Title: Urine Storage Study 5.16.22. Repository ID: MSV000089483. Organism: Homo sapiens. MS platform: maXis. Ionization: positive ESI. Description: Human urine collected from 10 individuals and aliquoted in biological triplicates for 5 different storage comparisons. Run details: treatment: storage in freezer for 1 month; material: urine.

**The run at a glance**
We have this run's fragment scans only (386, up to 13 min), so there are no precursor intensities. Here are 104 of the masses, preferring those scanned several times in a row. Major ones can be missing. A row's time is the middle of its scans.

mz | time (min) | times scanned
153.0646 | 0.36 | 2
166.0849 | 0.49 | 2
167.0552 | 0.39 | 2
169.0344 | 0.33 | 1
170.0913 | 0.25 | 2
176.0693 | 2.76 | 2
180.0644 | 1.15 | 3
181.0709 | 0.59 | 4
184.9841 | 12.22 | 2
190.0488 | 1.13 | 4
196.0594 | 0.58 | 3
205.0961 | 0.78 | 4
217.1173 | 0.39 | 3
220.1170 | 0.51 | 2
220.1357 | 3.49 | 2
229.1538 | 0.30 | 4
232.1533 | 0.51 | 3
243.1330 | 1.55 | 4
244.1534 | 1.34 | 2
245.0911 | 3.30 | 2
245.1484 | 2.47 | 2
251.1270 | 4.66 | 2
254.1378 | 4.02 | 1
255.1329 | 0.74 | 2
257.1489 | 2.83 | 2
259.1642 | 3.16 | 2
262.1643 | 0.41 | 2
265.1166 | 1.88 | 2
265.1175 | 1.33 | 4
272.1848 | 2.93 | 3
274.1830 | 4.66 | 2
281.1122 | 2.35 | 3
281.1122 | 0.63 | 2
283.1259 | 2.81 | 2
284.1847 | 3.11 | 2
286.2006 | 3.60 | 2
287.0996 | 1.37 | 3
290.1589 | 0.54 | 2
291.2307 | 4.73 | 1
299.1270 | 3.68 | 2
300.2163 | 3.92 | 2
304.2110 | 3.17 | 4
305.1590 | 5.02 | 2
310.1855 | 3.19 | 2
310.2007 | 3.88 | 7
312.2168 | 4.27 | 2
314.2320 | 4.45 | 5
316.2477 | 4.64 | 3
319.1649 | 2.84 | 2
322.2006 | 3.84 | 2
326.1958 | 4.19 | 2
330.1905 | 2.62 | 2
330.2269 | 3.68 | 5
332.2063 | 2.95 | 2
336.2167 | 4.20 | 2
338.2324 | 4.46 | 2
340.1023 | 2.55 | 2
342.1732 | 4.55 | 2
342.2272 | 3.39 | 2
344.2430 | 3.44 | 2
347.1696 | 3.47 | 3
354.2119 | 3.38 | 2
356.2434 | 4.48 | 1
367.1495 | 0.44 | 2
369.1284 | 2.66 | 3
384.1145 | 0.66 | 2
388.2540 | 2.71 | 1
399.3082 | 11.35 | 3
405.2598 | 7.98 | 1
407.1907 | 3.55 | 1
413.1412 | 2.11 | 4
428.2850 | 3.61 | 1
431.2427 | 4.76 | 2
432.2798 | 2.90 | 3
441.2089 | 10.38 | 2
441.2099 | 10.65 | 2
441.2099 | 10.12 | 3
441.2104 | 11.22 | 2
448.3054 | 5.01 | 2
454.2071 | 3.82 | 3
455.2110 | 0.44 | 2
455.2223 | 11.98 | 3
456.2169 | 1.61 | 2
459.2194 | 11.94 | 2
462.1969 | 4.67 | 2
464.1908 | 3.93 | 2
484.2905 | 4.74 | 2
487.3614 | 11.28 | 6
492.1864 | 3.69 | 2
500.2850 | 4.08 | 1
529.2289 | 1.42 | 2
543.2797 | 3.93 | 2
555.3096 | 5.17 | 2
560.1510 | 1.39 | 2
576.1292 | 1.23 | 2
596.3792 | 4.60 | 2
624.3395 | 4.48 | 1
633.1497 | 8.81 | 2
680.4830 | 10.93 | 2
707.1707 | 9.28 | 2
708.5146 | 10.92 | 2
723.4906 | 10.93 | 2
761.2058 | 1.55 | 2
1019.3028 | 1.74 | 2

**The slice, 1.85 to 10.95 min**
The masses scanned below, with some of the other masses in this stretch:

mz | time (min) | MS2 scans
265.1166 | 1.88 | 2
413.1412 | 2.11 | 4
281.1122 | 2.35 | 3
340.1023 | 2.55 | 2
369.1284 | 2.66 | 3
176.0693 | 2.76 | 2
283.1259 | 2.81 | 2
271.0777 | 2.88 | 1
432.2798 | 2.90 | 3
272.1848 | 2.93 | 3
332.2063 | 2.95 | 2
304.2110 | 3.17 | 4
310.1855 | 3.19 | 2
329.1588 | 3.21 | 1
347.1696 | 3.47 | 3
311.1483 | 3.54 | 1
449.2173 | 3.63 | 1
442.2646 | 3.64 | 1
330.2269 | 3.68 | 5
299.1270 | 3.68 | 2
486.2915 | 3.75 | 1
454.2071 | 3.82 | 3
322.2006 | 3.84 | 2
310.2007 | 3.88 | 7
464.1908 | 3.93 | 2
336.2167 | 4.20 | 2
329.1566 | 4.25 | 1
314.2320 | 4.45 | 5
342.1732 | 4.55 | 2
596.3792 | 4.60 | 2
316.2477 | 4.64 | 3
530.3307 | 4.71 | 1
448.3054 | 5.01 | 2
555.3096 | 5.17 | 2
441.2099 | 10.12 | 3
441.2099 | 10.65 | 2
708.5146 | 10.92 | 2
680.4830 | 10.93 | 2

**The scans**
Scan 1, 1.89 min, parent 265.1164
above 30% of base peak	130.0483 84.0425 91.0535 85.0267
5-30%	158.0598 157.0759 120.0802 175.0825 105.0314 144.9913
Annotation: [M+H]+ of C13H16N2O4, probably Phenylacetylglutamine, NC(=O)CCC(NC(=O)Cc1ccccc1)C(=O)O. Estimated probability 0.89. Likely class: Carboxylic acids and derivatives. A better scan would help confirm this.
Possible structures for C13H16N2O4 [M+H]+ (probability):
Phenylacetylglutamine, NC(=O)CCC(NC(=O)Cc1ccccc1)C(=O)O 89%
something else 11%
Peak assignments:
130.0483 = C5H8NO3+ (piece *C(CCC(N)=O)C(=O)O)
120.0802 = C8H10N+
91.0535 = C7H7+ benzyl/tropylium
85.0267 = C4H5O2+

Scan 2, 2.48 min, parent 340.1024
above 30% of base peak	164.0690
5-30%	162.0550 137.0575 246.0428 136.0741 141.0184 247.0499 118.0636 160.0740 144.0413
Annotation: C15H18NO8+; most likely C15H17NO8 as [M+H]+. No structure assigned. Estimated probability 0.82.
Peak assignments:
164.0690 = C9H10NO2+
160.0740 = C10H10NO+
137.0575 = C8H9O2+
136.0741 = C8H10NO+
118.0636 = C8H8N+

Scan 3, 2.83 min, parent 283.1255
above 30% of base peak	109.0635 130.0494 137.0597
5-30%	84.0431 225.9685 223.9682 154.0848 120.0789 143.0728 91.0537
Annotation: Small ions: 130.0494 C5H8NO3+, 91.0537 C7H7+, 84.0431 C4H6NO+. Commonly read as 84.0431 (glutamate or glutamine fragment), though other structures fit. No confident formula. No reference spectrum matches.

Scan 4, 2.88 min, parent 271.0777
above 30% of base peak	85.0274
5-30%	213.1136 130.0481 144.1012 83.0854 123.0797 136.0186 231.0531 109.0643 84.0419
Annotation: C10H16NaO7+; most likely C10H16O7 as [M+Na]+. No structure assigned. Estimated probability 0.90. Likely class: Carboxylic acids and derivatives. Another ion of the same compound would help confirm this.
Peak assignments:
123.0797 = C8H11O+
109.0643 = C7H9O+
85.0274 = C4H5O2+
83.0854 = C6H11+

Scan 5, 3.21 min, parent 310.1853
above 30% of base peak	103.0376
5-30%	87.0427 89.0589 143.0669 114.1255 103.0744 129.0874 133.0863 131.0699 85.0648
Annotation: Tentatively C=CCOCCOCCOCCOCCOCC(=O)O (C13H24O7, [M+NH4]+). Estimated probability 0.51. Likely class: Carboxylic acids and derivatives.
Possible structures for C13H24O7 [M+NH4]+ (probability):
C=CCOCCOCCOCCOCCOCC(=O)O 51%
C=CCOCCOCCOCCOCCOC(=O)CO (in silico) 3%
something else 46%
Peak assignments:
131.0699 = C6H11O3+
103.0744 = C5H11O2+
103.0376 = C4H7O3+
89.0589 = C4H9O2+
87.0427 = C4H7O2+
85.0648 = C5H9O+

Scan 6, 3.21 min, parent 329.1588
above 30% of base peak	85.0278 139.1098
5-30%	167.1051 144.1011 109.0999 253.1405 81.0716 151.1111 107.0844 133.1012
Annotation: C16H25O7+; most likely C16H24O7 as [M+H]+. No structure assigned. Estimated probability 0.75.
Peak assignments:
253.1405 = C14H21O4+ loss of C2H4O3
167.1051 = C10H15O2+
151.1111 = C10H15O+
139.1098 = C9H15O+
109.0999 = C8H13+
107.0844 = C8H11+
85.0278 = C4H5O2+

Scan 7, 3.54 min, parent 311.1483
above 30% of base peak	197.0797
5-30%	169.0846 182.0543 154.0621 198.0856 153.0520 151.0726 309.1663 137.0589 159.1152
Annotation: C16H23O6+; most likely C16H22O6 as [M+H]+. No structure assigned. Estimated probability 0.76.
Possible structures for C16H22O6 [M+H]+ (probability):
COC1=C(OC)C(=O)C(CCC(C)CCC(=O)O)=C(C)C1=O 23%
COc1c(O)c(C)c2c(c1OC)OC(C)(CCC(=O)O)CC2 14%
something else 63%
Peak assignments:
197.0797 = C10H13O4+
169.0846 = C9H13O3+
159.1152 = C12H15+
137.0589 = C8H9O2+

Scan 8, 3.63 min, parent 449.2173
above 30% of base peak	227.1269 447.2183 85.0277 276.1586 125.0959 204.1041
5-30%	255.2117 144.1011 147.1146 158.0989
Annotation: Small ions: 144.1011 C7H14NO2+, 125.0959 C8H13O+, 85.0277 C4H5O2+. No confident formula. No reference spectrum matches.

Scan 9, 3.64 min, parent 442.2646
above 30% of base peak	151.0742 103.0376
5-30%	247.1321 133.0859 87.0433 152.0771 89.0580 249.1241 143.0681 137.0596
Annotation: Best ion formula, uncertain: C19H40NO10+. Estimated probability 0.61.
Possible structures for C19H36O10 [M+NH4]+ (probability):
C=CCOCCOCCOCCOCCOCCOCCOCCOCC(=O)O 49%
something else 51%
Peak assignments:
151.0742 = C9H11O2+
143.0681 = C7H11O3+
103.0376 = C4H7O3+
89.0580 = C4H9O2+
87.0433 = C4H7O2+

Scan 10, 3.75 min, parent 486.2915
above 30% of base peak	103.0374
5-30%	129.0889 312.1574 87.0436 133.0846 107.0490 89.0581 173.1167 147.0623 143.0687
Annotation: Small ions: 107.0490 C7H7O+, 103.0374 C4H7O3+, 89.0581 C4H9O2+, 87.0436 C4H7O2+. Commonly read as 89.0581 (polyethylene glycol unit), though other structures fit. No confident formula. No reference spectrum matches.

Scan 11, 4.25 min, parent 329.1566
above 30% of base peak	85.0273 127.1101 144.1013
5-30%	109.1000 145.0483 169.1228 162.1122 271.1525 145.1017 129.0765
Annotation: Small ions: 144.1013 C7H14NO2+, 109.1000 C8H13+, 85.0273 C4H5O2+. No confident formula. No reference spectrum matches.

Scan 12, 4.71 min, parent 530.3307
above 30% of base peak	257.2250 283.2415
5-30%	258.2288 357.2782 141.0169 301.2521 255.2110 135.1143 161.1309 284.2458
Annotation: Best ion formula, uncertain: C27H48NO9+. A better scan would help confirm this.

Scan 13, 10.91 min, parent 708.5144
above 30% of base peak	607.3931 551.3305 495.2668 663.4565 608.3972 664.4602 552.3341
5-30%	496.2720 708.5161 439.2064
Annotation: Candidate ion formulas, none certain: C37H75NO9P+ 0.54. Top candidate: [M+H]+ of C37H74NO9P. Assuming C37H75NO9P+: assigned product ions: 663.4565 C35H68O9P+, 607.3931 C31H60O9P+, 551.3305 C27H52O9P+, 495.2668 C23H44O9P+, 439.2064 C19H36O9P+. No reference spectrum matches.

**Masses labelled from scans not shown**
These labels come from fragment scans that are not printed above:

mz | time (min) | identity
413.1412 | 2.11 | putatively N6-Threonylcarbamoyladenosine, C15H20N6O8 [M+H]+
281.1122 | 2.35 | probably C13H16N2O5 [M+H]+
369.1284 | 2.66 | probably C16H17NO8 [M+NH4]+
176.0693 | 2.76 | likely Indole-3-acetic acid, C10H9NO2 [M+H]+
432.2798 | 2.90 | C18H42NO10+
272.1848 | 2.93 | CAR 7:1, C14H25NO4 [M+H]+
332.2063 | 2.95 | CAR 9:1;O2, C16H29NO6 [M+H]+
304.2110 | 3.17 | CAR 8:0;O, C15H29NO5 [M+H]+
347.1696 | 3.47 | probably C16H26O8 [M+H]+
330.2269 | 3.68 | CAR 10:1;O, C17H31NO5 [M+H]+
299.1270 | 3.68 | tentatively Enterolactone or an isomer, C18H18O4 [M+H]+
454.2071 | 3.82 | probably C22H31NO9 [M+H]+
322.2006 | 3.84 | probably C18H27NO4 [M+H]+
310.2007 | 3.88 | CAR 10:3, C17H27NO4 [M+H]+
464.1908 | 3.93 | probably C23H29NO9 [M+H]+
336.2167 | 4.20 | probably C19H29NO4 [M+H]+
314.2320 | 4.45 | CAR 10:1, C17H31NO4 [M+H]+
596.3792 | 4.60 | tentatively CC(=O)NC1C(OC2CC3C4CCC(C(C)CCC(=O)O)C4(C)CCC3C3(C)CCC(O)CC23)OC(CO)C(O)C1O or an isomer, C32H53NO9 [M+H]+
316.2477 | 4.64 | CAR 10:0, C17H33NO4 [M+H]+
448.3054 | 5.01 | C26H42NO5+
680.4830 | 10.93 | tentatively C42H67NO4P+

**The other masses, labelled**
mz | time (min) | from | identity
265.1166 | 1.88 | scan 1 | likely Phenylacetylglutamine, C13H16N2O4 [M+H]+
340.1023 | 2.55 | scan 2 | probably C15H17NO8 [M+H]+
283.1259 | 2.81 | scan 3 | not assigned
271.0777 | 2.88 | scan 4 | probably C10H16O7 [M+Na]+
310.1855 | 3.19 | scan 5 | tentatively C=CCOCCOCCOCCOCCOCC(=O)O, C13H24O7 [M+NH4]+, usually a lab contaminant
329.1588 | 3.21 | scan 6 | probably C16H24O7 [M+H]+
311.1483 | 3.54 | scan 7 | probably C16H22O6 [M+H]+
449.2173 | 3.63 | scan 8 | not assigned
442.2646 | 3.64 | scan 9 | tentatively C19H40NO10+, in a PEG-type series, so probably a contaminant
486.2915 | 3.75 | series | likely a PEG-type polymer or detergent, in a series 44.026 Da apart in neutral mass
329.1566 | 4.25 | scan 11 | not assigned
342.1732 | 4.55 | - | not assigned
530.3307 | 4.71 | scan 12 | tentatively C27H48NO9+
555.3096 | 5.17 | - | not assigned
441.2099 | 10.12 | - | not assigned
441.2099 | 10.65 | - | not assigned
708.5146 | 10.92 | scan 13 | not assigned